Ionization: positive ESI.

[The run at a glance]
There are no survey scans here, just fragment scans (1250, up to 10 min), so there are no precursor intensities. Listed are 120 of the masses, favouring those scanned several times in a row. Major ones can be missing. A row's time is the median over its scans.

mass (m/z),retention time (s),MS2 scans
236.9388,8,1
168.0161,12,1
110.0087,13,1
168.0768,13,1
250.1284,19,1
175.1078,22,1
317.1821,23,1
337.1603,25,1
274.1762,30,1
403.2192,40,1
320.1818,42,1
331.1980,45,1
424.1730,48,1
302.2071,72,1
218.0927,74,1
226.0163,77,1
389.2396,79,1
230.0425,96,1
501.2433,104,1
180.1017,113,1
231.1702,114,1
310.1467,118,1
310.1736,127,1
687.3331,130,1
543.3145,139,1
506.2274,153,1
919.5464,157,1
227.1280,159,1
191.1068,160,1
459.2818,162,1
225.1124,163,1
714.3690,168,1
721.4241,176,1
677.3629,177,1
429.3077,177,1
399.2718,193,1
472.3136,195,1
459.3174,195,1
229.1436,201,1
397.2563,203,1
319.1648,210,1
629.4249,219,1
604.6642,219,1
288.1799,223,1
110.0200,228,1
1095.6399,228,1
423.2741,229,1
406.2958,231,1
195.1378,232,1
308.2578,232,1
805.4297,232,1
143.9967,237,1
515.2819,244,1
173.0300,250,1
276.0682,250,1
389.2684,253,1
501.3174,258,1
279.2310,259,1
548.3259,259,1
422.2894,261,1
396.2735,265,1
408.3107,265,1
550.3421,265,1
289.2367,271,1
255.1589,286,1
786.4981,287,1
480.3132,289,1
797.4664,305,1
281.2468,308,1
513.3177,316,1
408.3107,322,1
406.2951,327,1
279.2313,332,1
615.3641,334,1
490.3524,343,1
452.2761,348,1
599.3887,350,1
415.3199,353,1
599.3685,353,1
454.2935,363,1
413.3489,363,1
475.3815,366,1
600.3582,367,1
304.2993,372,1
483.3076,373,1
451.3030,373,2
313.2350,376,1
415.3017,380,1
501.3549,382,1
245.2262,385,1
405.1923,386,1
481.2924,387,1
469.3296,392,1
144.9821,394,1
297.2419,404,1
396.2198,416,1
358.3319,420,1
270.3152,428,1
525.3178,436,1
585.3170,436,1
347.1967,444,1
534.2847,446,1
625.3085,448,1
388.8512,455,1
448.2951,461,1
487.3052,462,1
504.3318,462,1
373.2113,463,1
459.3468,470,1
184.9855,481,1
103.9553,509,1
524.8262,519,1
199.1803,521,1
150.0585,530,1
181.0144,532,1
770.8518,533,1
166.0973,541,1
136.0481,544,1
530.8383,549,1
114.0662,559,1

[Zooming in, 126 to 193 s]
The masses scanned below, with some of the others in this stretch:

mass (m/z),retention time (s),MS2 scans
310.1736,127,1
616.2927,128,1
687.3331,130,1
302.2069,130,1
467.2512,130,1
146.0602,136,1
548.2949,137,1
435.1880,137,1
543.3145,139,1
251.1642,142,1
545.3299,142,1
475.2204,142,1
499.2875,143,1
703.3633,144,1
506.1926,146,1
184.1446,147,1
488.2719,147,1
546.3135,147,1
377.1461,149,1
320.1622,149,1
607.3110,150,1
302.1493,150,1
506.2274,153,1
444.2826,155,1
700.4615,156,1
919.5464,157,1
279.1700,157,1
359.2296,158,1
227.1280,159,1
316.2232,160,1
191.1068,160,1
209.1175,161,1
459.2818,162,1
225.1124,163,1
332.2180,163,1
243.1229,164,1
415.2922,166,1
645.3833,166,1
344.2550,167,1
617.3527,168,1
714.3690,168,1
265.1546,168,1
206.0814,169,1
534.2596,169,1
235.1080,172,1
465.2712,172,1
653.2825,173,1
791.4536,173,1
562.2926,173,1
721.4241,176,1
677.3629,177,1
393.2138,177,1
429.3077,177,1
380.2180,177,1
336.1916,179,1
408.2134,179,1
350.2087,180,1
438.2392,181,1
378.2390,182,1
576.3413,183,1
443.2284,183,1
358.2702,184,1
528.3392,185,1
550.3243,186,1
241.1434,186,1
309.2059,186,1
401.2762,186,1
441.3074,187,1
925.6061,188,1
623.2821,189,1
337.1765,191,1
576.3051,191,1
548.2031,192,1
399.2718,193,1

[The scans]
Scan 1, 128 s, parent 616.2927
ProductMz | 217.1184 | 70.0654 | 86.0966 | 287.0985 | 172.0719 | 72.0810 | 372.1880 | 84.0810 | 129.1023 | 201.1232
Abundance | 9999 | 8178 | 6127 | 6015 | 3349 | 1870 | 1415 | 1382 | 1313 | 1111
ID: C25H42N7O11+; most likely C25H41N7O11 as [M+H]+. No structure assigned. Estimated probability 0.94. Likely class: Peptidomimetics.
Assigned peaks:
- 70.0654: C4H8N+
- 72.0810: C4H10N+
- 84.0810: C5H10N+
- 86.0966: C5H12N+
- 129.1023: C6H13N2O+
- 172.0719: C6H10N3O3+
- 201.1232: C9H17N2O3+
- 217.1184: C9H17N2O4+

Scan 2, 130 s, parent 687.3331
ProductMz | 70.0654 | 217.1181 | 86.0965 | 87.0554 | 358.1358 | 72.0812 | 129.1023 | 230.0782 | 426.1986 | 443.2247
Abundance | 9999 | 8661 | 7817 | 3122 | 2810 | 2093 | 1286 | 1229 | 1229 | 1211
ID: C28H47N8O12+; most likely C28H46N8O12 as [M+H]+. No structure assigned. Estimated probability 0.86. Likely class: Polypeptides.
Assigned peaks:
- 70.0654: C4H8N+
- 72.0812: C4H10N+
- 86.0965: C5H12N+
- 87.0554: C3H7N2O+
- 129.1023: C6H13N2O+
- 217.1181: C9H17N2O4+

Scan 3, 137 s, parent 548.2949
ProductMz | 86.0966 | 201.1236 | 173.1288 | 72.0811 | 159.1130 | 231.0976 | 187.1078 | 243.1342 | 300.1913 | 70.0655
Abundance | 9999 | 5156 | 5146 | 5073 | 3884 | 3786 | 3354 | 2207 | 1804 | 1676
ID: C23H42N5O10+; most likely C23H41N5O10 as [M+H]+. No structure assigned. Estimated probability 0.97.
Assigned peaks:
- 70.0655: C4H8N+
- 72.0811: C4H10N+
- 86.0966: C5H12N+
- 159.1130: C7H15N2O2+
- 173.1288: C8H17N2O2+
- 187.1078: C8H15N2O3+
- 201.1236: C9H17N2O3+
- 231.0976: C9H15N2O5+
- 243.1342: C11H19N2O4+
- 300.1913: C14H26N3O4+
Possible structures for C23H41N5O10 [M+H]+ (probability):
- CC(C)CC(NC(=O)C(NC(=O)C(N)CO)C(C)C)C(=O)NC(CCC(=O)O)C(=O)NC(C(=O)O)C(C)O (in silico), p=12%
- none of these, p=88%

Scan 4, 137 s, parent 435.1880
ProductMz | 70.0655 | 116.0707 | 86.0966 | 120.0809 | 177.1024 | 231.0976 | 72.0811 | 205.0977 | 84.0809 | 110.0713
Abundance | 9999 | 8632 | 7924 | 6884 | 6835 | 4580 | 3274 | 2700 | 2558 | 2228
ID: C20H27N4O7+; most likely C20H26N4O7 as [M+H]+. No structure assigned. Estimated probability 0.96. Likely class: Carboxylic acids and derivatives.
Assigned peaks:
- 70.0655: C4H8N+
- 72.0811: C4H10N+
- 84.0809: C5H10N+
- 86.0966: C5H12N+
- 110.0713: C5H8N3+
- 116.0707: C5H10NO2+
- 120.0809: C8H10N+
- 177.1024: C10H13N2O+
- 205.0977: C11H13N2O2+
- 231.0976: C9H15N2O5+
Possible structures for C20H26N4O7 [M+H]+ (probability):
- NCC(=O)NC(Cc1ccccc1)C(=O)NC(CC(=O)O)C(=O)N1CCCC1C(=O)O (in silico), p=22%
- none of these, p=78%

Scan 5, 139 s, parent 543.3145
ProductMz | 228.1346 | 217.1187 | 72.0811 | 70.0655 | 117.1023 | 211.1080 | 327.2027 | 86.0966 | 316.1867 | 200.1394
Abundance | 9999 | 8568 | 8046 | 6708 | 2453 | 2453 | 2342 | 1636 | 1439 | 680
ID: C24H43N6O8+; most likely C24H42N6O8 as [M+H]+. No structure assigned. Estimated probability 0.99.
Assigned peaks:
- 70.0655: C4H8N+
- 72.0811: C4H10N+
- 86.0966: C5H12N+
- 117.1023: C5H13N2O+
- 200.1394: C9H18N3O2+
- 211.1080: C10H15N2O3+
- 217.1187: C9H17N2O4+
- 228.1346: C10H18N3O3+
- 316.1867: C14H26N3O5+
Possible structures for C24H42N6O8 [M+H]+ (probability):
- CC(C)C(N)C(=O)NC(CCC(N)=O)C(=O)NC(C(=O)N1CCCC1C(=O)NC(C(=O)O)C(C)O)C(C)C (in silico), p=10%
- none of these, p=90%

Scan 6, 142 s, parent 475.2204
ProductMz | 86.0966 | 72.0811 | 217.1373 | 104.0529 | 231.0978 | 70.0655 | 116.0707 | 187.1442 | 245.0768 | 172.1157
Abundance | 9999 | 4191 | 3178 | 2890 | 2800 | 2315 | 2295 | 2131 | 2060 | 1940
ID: Small ions: 116.0707 C5H10NO2+, 86.0966 C5H12N+, 72.0811 C4H10N+, 70.0655 C4H8N+. No formula scored well. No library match.

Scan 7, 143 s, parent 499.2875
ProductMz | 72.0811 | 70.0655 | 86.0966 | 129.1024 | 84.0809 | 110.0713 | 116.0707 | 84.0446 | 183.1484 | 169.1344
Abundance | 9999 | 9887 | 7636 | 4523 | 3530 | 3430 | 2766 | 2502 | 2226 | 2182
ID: C22H39N6O7+; most likely C22H38N6O7 as [M+H]+. No structure assigned. Estimated probability 0.79.
Assigned peaks:
- 70.0655: C4H8N+
- 72.0811: C4H10N+
- 84.0446: C4H6NO+
- 84.0809: C5H10N+
- 86.0966: C5H12N+
- 110.0713: C5H8N3+
- 116.0707: C5H10NO2+
- 129.1024: C6H13N2O+
- 169.1344: C9H17N2O+
Possible structures for C22H38N6O7 [M+H]+ (probability):
- CC(C)C(NC(=O)C(N)CCC(N)=O)C(=O)NCC(=O)NC(C(=O)N1CCCC1C(=O)O)C(C)C (in silico), p=11%
- none of these, p=89%

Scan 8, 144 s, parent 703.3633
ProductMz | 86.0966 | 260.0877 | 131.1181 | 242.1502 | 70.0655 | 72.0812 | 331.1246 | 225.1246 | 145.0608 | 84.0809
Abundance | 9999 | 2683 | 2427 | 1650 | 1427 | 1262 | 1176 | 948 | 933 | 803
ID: C29H51N8O12+; most likely C29H50N8O12 as [M+H]+. No structure assigned. Estimated probability 0.91.
Assigned peaks:
- 70.0655: C4H8N+
- 72.0812: C4H10N+
- 84.0809: C5H10N+
- 86.0966: C5H12N+
- 131.1181: C6H15N2O+
- 145.0608: C5H9N2O3+
- 225.1246: C11H17N2O3+
- 242.1502: C11H20N3O3+
- 260.0877: C9H14N3O6+

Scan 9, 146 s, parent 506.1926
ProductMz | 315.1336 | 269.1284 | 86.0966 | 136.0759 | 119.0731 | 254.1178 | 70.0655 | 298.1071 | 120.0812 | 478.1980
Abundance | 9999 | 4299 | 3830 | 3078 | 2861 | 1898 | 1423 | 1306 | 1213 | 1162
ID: C27H28N3O7+; most likely C27H27N3O7 as [M+H]+. No structure assigned. Estimated probability 0.87.
Assigned peaks:
- 70.0655: C4H8N+
- 86.0966: C5H12N+
- 119.0731: C8H9N+•
- 120.0812: C8H10N+
- 136.0759: C8H10NO+
- 254.1178: C16H16NO2+
- 269.1284: C16H17N2O2+
- 298.1071: C17H16NO4+
- 315.1336: C17H19N2O4+
- 478.1980: C26H28N3O6+ (loss of CO)

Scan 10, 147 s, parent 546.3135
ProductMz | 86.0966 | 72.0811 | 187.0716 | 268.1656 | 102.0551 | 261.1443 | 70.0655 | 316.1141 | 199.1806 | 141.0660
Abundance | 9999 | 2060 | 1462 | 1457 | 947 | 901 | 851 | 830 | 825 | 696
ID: C24H44N5O9+; most likely C24H43N5O9 as [M+H]+. No structure assigned. Estimated probability 0.90. Likely class: Carboxylic acids and derivatives.
Assigned peaks:
- 70.0655: C4H8N+
- 72.0811: C4H10N+
- 86.0966: C5H12N+
- 102.0551: C4H8NO2+
- 141.0660: C6H9N2O2+
- 187.0716: C7H11N2O4+
- 199.1806: C11H23N2O+
- 261.1443: C11H21N2O5+
- 268.1656: C13H22N3O3+
- 316.1141: C12H18N3O7+

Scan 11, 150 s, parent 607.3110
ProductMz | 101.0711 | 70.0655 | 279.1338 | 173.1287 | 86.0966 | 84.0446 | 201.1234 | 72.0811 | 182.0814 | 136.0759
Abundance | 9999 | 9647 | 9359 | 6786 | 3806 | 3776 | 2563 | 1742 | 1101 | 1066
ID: C28H43N6O9+; most likely C28H42N6O9 as [M+H]+. No structure assigned. Estimated probability 0.92. Likely class: Polypeptides.
Assigned peaks:
- 70.0655: C4H8N+
- 72.0811: C4H10N+
- 84.0446: C4H6NO+
- 86.0966: C5H12N+
- 101.0711: C4H9N2O+
- 136.0759: C8H10NO+
- 173.1287: C8H17N2O2+
- 182.0814: C9H12NO3+
- 201.1234: C9H17N2O3+
- 279.1338: C14H19N2O4+

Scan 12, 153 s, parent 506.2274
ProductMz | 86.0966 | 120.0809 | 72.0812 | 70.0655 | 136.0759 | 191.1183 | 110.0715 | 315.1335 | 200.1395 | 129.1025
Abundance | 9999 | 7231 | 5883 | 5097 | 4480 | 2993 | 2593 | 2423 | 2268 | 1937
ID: Small ions: 136.0759 C8H10NO+, 129.1025 C6H13N2O+, 120.0809 C8H10N+, 86.0966 C5H12N+, 72.0812 C4H10N+, 70.0655 C4H8N+. No formula scored well. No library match.

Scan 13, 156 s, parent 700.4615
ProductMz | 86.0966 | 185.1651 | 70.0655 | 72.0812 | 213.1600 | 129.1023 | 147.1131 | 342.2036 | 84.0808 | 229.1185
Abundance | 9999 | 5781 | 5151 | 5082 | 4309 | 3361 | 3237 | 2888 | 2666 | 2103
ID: Small ions: 147.1131 C6H15N2O2+, 129.1023 C6H13N2O+, 86.0966 C5H12N+, 84.0808 C5H10N+, 72.0812 C4H10N+, 70.0655 C4H8N+. No formula scored well. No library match.

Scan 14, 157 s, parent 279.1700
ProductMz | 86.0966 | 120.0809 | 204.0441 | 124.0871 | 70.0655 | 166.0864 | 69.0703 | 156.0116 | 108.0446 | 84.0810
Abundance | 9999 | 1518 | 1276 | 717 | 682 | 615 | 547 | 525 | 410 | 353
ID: C15H23N2O3+; most likely C15H22N2O3 as [M+H]+. No structure assigned. Estimated probability 0.97.
Assigned peaks:
- 69.0703: C5H9+
- 70.0655: C4H8N+
- 86.0966: C5H12N+
- 108.0446: C6H6NO+
- 120.0809: C8H10N+
- 166.0864: C9H12NO2+
Possible structures for C15H22N2O3 [M+H]+ (probability):
- H-Ile-Phe, CCC(C)C(N)C(=O)NC(Cc1ccccc1)C(=O)O, p=16%
- H-Leu-Phe-OH, CC(C)CC(N)C(=O)NC(Cc1ccccc1)C(=O)O, p=12%
- none of these, p=72%

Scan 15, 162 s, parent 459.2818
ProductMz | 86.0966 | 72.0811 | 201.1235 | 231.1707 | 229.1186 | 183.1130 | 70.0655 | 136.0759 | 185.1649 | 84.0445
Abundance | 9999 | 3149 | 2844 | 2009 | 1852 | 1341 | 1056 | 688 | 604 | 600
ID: Composition C21H39N4O7+; not identified further. Estimated probability 1.00.
Assigned peaks:
- 70.0655: C4H8N+
- 72.0811: C4H10N+
- 84.0445: C4H6NO+
- 86.0966: C5H12N+
- 136.0759: C8H10NO+
- 183.1130: C9H15N2O2+
- 185.1649: C10H21N2O+
- 201.1235: C9H17N2O3+
- 229.1186: C10H17N2O4+
- 231.1707: C11H23N2O3+

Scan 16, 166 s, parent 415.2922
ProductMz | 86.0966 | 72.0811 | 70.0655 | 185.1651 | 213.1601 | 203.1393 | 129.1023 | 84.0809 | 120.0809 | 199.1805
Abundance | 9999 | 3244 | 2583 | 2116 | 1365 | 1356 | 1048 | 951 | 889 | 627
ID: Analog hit: leucylvalyllysine | CC(C)CC(N)C(=O)NC(C(=O)NC(CCCCN)C(=O)O)C(C)C | [M+H]+ | delta +56.0262 | +C3H4O. Ion C20H39N4O5+, neutral C20H38N4O5. The link is tentative.
Assigned peaks:
- 70.0655: C4H8N+
- 72.0811: C4H10N+
- 84.0809: C5H10N+
- 86.0966: C5H12N+
- 129.1023: C6H13N2O+
- 185.1651: C10H21N2O+
- 203.1393: C9H19N2O3+
- 213.1601: C11H21N2O2+

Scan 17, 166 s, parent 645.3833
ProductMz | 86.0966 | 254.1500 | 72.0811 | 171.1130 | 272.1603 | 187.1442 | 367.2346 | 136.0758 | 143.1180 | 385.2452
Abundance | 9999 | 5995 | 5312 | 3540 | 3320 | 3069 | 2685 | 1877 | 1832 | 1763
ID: C29H53N6O10+; most likely C29H52N6O10 as [M+H]+. No structure assigned. Estimated probability 0.76.
Assigned peaks:
- 72.0811: C4H10N+
- 86.0966: C5H12N+
- 136.0758: C8H10NO+
- 143.1180: C7H15N2O+
- 171.1130: C8H15N2O2+
- 187.1442: C9H19N2O2+
- 254.1500: C12H20N3O3+
- 272.1603: C12H22N3O4+

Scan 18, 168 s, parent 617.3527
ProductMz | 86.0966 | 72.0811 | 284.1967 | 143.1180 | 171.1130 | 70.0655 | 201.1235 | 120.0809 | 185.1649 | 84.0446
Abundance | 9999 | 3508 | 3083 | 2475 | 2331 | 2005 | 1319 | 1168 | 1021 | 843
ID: Tentative composition C27H49N6O10+. Estimated probability 0.69.
Assigned peaks:
- 70.0655: C4H8N+
- 72.0811: C4H10N+
- 84.0446: C4H6NO+
- 86.0966: C5H12N+
- 120.0809: C8H10N+
- 143.1180: C7H15N2O+
- 171.1130: C8H15N2O2+
- 185.1649: C10H21N2O+
- 201.1235: C9H17N2O3+
- 284.1967: C14H26N3O3+

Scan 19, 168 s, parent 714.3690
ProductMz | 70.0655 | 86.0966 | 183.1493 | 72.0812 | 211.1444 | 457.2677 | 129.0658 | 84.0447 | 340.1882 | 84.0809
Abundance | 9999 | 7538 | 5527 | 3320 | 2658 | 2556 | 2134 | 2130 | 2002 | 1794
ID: C31H52N7O12+; most likely C31H51N7O12 as [M+H]+. No structure assigned. This scan alone may not settle the call. Estimated probability 0.82.
Assigned peaks:
- 70.0655: C4H8N+
- 72.0812: C4H10N+
- 84.0447: C4H6NO+
- 84.0809: C5H10N+
- 86.0966: C5H12N+
- 129.0658: C5H9N2O2+
- 183.1493: C10H19N2O+
- 211.1444: C11H19N2O2+

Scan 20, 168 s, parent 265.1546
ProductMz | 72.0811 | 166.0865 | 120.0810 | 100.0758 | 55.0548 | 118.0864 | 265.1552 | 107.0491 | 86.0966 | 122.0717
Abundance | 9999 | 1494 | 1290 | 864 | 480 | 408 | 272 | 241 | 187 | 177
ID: Likely Valylphenylalanine, CC(C)C(N)C(=O)NC(Cc1ccccc1)C(=O)O or a close isomer (C14H20N2O3, [M+H]+). Estimated probability 0.76.
Assigned peaks:
- 55.0548: C4H7+
- 72.0811: C4H10N+
- 100.0758: C5H10NO+
- 118.0864: C5H12NO2+
- 120.0810: C8H10N+
- 166.0865: C9H12NO2+ (loss of C5H9NO)
- 265.1552: C14H21N2O3+ precursor

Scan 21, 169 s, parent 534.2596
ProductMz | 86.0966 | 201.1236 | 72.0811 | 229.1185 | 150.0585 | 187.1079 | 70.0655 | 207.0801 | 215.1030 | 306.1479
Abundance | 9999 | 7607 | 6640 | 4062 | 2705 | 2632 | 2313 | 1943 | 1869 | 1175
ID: C22H40N5O8S+; most likely C22H39N5O8S as [M+H]+. No structure assigned. Estimated probability 1.00.
Assigned peaks:
- 70.0655: C4H8N+
- 72.0811: C4H10N+
- 86.0966: C5H12N+
- 150.0585: C5H12NO2S+
- 187.1079: C8H15N2O3+
- 201.1236: C9H17N2O3+
- 215.1030: C9H15N2O4+
- 229.1185: C10H17N2O4+

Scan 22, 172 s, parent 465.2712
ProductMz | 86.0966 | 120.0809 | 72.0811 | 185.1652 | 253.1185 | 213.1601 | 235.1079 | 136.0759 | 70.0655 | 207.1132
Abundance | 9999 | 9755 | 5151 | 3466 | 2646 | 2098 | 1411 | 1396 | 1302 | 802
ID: Composition C23H37N4O6+; not identified further. Estimated probability 1.00. Likely class: Polypeptides.
Assigned peaks:
- 70.0655: C4H8N+
- 72.0811: C4H10N+
- 86.0966: C5H12N+
- 120.0809: C8H10N+
- 136.0759: C8H10NO+
- 185.1652: C10H21N2O+
- 207.1132: C11H15N2O2+
- 213.1601: C11H21N2O2+
- 235.1079: C12H15N2O3+
- 253.1185: C12H17N2O4+

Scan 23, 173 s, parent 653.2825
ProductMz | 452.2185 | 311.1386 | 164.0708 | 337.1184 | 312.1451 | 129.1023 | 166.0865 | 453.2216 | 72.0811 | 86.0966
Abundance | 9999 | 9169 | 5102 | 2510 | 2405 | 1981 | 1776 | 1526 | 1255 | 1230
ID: Formula only (level 4): C36H39F3N2O6, [M+H]+.
Assigned peaks:
- 72.0811: C4H10N+
- 86.0966: C5H12N+
- 129.1023: C6H13N2O+
- 164.0708: C9H10NO2+
- 166.0865: C9H12NO2+
- 311.1386: C18H19N2O3+
- 312.1451: C15H22NO6+

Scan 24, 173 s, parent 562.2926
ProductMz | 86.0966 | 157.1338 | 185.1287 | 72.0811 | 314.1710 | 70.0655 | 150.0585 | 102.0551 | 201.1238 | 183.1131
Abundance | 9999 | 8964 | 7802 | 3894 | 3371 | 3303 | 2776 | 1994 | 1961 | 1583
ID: Tentative composition C24H44N5O8S+. Estimated probability 0.66.
Assigned peaks:
- 70.0655: C4H8N+
- 72.0811: C4H10N+
- 86.0966: C5H12N+
- 102.0551: C4H8NO2+
- 150.0585: C5H12NO2S+
- 157.1338: C8H17N2O+
- 183.1131: C9H15N2O2+
- 185.1287: C9H17N2O2+
- 201.1238: C9H17N2O3+
- 314.1710: C14H24N3O5+

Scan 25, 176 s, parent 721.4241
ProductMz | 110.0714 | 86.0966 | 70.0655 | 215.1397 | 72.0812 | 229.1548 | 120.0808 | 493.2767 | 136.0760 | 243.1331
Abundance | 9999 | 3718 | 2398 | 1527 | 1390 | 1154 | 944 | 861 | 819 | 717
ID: C34H57N8O9+; most likely C34H56N8O9 as [M+H]+. No structure assigned. Estimated probability 0.92.
Assigned peaks:
- 70.0655: C4H8N+
- 72.0812: C4H10N+
- 86.0966: C5H12N+
- 110.0714: C5H8N3+
- 120.0808: C8H10N+
- 136.0760: C8H10NO+
- 215.1397: C10H19N2O3+
- 229.1548: C11H21N2O3+
- 493.2767: C23H37N6O6+

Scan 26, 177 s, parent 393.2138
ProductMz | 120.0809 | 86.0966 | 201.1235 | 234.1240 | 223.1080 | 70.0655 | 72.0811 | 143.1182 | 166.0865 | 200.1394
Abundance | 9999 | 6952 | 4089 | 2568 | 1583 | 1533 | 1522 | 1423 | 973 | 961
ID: C19H29N4O5+; most likely C19H28N4O5 as [M+H]+. No structure assigned. Estimated probability 0.99.
Assigned peaks:
- 70.0655: C4H8N+
- 72.0811: C4H10N+
- 86.0966: C5H12N+
- 120.0809: C8H10N+
- 143.1182: C7H15N2O+
- 166.0865: C9H12NO2+
- 200.1394: C9H18N3O2+
- 201.1235: C9H17N2O3+
- 223.1080: C11H15N2O3+
- 234.1240: C12H16N3O2+

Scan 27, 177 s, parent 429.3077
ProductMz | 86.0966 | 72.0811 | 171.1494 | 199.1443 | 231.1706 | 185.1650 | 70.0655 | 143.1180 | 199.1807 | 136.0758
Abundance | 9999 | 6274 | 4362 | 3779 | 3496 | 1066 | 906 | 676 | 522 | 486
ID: C21H41N4O5+; most likely C21H40N4O5 as [M+H]+. No structure assigned. Estimated probability 1.00.
Assigned peaks:
- 70.0655: C4H8N+
- 72.0811: C4H10N+
- 86.0966: C5H12N+
- 136.0758: C8H10NO+
- 143.1180: C7H15N2O+
- 171.1494: C9H19N2O+
- 185.1650: C10H21N2O+
- 199.1443: C10H19N2O2+
- 199.1807: C11H23N2O+
- 231.1706: C11H23N2O3+
Possible structures for C21H40N4O5 [M+H]+ (probability):
- CC(C)CC(NC(=O)C(NC(=O)C(N)C(C)C)C(C)C)C(=O)NC(C(=O)O)C(C)C (in silico), p=9%
- CCC(C)C(NC(=O)C(NC(=O)C(N)C(C)C)C(C)C)C(=O)NC(C(=O)O)C(C)C (in silico), p=3%
- none of these, p=88%

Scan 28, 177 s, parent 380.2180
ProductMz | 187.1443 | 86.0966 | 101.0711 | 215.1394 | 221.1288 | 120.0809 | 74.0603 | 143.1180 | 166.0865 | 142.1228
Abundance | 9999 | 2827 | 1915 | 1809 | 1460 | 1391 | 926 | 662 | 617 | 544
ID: C19H30N3O5+; most likely C19H29N3O5 as [M+H]+. No structure assigned. Estimated probability 1.00.
Assigned peaks:
- 74.0603: C3H8NO+
- 86.0966: C5H12N+
- 101.0711: C4H9N2O+
- 120.0809: C8H10N+
- 142.1228: C8H16NO+
- 143.1180: C7H15N2O+
- 166.0865: C9H12NO2+
- 187.1443: C9H19N2O2+
- 215.1394: C10H19N2O3+
- 221.1288: C12H17N2O2+
Possible structures for C19H29N3O5 [M+H]+ (probability):
- Thr-Ile-Phe, CCC(C)C(NC(=O)C(N)C(C)O)C(=O)NC(Cc1ccccc1)C(=O)O, p=44%
- Thr-Leu-Phe, CC(C)CC(NC(=O)C(N)C(C)O)C(=O)NC(Cc1ccccc1)C(=O)O, p=7%
- none of these, p=49%

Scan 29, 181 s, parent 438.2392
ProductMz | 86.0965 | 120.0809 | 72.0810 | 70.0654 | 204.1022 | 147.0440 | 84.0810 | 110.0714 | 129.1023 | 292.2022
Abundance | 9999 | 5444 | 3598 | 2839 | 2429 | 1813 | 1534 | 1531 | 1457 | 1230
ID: [M+H]+ of C25H31N3O4; best candidate, uncertain: Dicoumaroyl Spermidine, O=C(C=Cc1ccc(O)cc1)NCCCCNCCCNC(=O)C=Cc1ccc(O)cc1. Estimated probability 0.64.
Assigned peaks:
- 70.0654: C4H8N+
- 72.0810: C4H10N+
- 84.0810: C5H10N+
- 86.0965: C5H12N+
- 110.0714: C5H8N3+
- 120.0809: C8H10N+
- 129.1023: C6H13N2O+
- 147.0440: C9H7O2+
- 204.1022: C12H14NO2+
- 292.2022: C16H26N3O2+
Possible structures for C25H31N3O4 [M+H]+ (probability):
- Dicoumaroyl Spermidine, O=C(C=Cc1ccc(O)cc1)NCCCCNCCCNC(=O)C=Cc1ccc(O)cc1, p=64%
- O=C1CC(c2ccc(O)cc2)NCCCN(C(=O)C=Cc2ccc(O)cc2)CCCCN1, p=5%
- NCCCNCCCCN(C(=O)C=Cc1ccc(O)cc1)C(=O)C=Cc1ccc(O)cc1, p=3%
- none of these, p=28%

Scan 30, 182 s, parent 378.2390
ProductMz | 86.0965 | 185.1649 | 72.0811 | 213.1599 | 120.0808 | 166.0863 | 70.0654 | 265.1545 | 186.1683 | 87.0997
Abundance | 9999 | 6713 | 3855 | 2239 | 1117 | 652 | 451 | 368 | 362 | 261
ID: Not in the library, but it fragments like Leucylvaline (CC(C)CC(N)C(=O)NC(C(=O)O)C(C)C) offset by +147.0684 = +C9H9NO. That gives C20H31N3O4 ([M+H]+). The link is tentative.
Assigned peaks:
- 70.0654: C4H8N+
- 72.0811: C4H10N+
- 86.0965: C5H12N+
- 185.1649: C10H21N2O+
- 265.1545: C14H21N2O3+

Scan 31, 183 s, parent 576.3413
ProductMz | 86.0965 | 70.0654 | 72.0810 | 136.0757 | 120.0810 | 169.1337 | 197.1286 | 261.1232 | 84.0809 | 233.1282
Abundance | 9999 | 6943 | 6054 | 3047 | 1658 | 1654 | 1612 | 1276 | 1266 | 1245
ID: C29H46N5O7+; most likely C29H45N5O7 as [M+H]+. No structure assigned. Estimated probability 0.92.
Assigned peaks:
- 70.0654: C4H8N+
- 72.0810: C4H10N+
- 84.0809: C5H10N+
- 86.0965: C5H12N+
- 120.0810: C8H10N+
- 136.0757: C8H10NO+
- 169.1337: C9H17N2O+
- 197.1286: C10H17N2O2+
- 233.1282: C13H17N2O2+
- 261.1232: C14H17N2O3+
Possible structures for C29H45N5O7 [M+H]+ (probability):
- CC(C)C(NC(=O)C(NC(=O)C(NC(=O)C1CCCN1C(=O)C(N)Cc1ccc(O)cc1)C(C)C)C(C)C)C(=O)O (in silico), p=22%
- none of these, p=78%

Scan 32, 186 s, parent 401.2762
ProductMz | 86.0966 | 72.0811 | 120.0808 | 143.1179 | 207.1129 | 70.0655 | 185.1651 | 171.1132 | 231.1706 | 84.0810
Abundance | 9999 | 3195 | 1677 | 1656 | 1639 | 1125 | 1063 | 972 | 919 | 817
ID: C19H37N4O5+; most likely C19H36N4O5 as [M+H]+. No structure assigned. Estimated probability 0.98.
Assigned peaks:
- 70.0655: C4H8N+
- 72.0811: C4H10N+
- 84.0810: C5H10N+
- 86.0966: C5H12N+
- 120.0808: C8H10N+
- 143.1179: C7H15N2O+
- 171.1132: C8H15N2O2+
- 185.1651: C10H21N2O+
- 207.1129: C11H15N2O2+
- 231.1706: C11H23N2O3+

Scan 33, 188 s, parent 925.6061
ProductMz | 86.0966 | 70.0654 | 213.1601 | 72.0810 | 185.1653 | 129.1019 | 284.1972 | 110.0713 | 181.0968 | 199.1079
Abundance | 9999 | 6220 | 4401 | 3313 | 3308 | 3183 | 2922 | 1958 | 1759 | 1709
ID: Tentatively CCC(C)C(N)C(=O)NC(CC(C)C)C(=O)NC(C(=O)N1CCCC1C(=O)NC(CCCCN)C(=O)NC(C(=O)NC(CO)C(=O)NCC(=O)NC(CC(C)C)C(=O)O)C(C)C)C(C)C or a related isomer (C44H80N10O11, [M+H]+). Estimated probability 0.50.
Assigned peaks:
- 70.0654: C4H8N+
- 72.0810: C4H10N+
- 86.0966: C5H12N+
- 110.0713: C5H8N3+
- 129.1019: C6H13N2O+
- 181.0968: C9H13N2O2+
- 185.1653: C10H21N2O+
- 199.1079: C9H15N2O3+
- 213.1601: C11H21N2O2+
- 284.1972: C14H26N3O3+

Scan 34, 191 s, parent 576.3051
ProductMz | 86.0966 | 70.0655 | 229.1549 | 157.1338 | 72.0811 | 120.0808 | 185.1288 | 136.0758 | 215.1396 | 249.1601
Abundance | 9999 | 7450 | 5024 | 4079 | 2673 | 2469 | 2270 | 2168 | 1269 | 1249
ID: Small ions: 157.1338 C8H17N2O+, 136.0758 C8H10NO+, 120.0808 C8H10N+, 86.0966 C5H12N+, 72.0811 C4H10N+, 70.0655 C4H8N+. No formula scored well. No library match.

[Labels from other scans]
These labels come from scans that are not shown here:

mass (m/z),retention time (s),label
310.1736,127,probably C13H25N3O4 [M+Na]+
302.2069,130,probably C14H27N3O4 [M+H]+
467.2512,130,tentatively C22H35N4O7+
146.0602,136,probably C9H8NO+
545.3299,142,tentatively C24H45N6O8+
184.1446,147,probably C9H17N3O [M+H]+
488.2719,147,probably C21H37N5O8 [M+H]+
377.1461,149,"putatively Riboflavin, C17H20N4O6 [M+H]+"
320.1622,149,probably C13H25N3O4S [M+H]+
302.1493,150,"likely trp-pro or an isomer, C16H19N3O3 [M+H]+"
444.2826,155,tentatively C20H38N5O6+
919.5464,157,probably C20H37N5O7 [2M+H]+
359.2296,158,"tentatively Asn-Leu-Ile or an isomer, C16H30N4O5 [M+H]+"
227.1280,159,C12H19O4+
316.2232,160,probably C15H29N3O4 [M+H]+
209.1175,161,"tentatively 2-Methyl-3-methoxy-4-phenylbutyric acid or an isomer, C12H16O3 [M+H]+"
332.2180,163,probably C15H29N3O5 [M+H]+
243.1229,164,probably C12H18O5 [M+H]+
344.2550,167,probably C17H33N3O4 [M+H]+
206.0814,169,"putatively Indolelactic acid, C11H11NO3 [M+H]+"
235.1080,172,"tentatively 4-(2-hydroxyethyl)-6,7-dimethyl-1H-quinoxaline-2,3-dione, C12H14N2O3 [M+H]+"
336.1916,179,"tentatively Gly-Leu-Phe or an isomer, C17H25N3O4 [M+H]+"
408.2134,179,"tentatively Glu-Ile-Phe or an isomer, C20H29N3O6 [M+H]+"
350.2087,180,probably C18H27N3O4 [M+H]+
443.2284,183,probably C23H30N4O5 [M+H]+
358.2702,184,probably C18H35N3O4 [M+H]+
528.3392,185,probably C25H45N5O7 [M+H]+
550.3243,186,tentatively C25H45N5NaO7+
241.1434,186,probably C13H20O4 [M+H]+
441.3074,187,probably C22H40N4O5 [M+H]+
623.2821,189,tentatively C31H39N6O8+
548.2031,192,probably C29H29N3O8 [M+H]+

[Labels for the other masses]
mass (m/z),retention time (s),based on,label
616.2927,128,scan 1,probably C25H41N7O11 [M+H]+
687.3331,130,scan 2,probably C28H46N8O12 [M+H]+
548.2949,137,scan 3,probably C23H41N5O10 [M+H]+
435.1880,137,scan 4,probably C20H26N4O7 [M+H]+
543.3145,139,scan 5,probably C24H42N6O8 [M+H]+
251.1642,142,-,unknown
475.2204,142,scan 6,unknown
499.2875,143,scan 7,probably C22H38N6O7 [M+H]+
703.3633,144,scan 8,probably C29H50N8O12 [M+H]+
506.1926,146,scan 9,probably C27H27N3O7 [M+H]+
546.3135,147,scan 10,probably C24H43N5O9 [M+H]+
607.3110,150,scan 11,probably C28H42N6O9 [M+H]+
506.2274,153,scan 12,unknown
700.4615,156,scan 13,unknown
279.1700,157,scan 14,probably C15H22N2O3 [M+H]+
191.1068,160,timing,probably [M+H-H2O]+ of the molecule that gives 209.1175 (tentatively 2-Methyl-3-methoxy-4-phenylbutyric acid or an isomer)
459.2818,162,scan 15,C21H39N4O7+
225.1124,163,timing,probably [M+H-H2O]+ of the molecule that gives 243.1229 (C12H18O5)
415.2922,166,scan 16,probably C20H38N4O5 [M+H]+
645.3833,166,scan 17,probably C29H52N6O10 [M+H]+
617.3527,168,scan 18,tentatively C27H49N6O10+
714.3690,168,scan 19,probably C31H51N7O12 [M+H]+
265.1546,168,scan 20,"likely Valylphenylalanine or an isomer, C14H20N2O3 [M+H]+"
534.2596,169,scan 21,probably C22H39N5O8S [M+H]+
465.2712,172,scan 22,C23H37N4O6+
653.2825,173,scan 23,probably C36H39F3N2O6 [M+H]+
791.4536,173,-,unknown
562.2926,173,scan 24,tentatively C24H44N5O8S+
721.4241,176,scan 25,probably C34H56N8O9 [M+H]+
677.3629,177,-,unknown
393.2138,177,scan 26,probably C19H28N4O5 [M+H]+
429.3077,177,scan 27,probably C21H40N4O5 [M+H]+
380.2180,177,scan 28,probably C19H29N3O5 [M+H]+
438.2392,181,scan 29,"tentatively Dicoumaroyl Spermidine, C25H31N3O4 [M+H]+"
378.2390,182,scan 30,probably C20H31N3O4 [M+H]+
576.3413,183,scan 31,probably C29H45N5O7 [M+H]+
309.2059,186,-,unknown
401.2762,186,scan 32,probably C19H36N4O5 [M+H]+
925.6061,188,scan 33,"tentatively CCC(C)C(N)C(=O)NC(CC(C)C)C(=O)NC(C(=O)N1CCCC1C(=O)NC(CCCCN)C(=O)NC(C(=O)NC(CO)C(=O)NCC(=O)NC(CC(C)C)C(=O)O)C(C)C)C(C)C or an isomer, C44H80N10O11 [M+H]+"
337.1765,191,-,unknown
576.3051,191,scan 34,unknown
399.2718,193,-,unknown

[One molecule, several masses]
- At 161 s, 2 masses probably come from one molecule, tentatively 2-Methyl-3-methoxy-4-phenylbutyric acid or an isomer (C12H16O3): 209.1175 [M+H]+ and 191.1068 [M+H-H2O]+.
- At 164 s, 2 masses probably come from one molecule, C12H18O5: 243.1229 [M+H]+ and 225.1124 [M+H-H2O]+.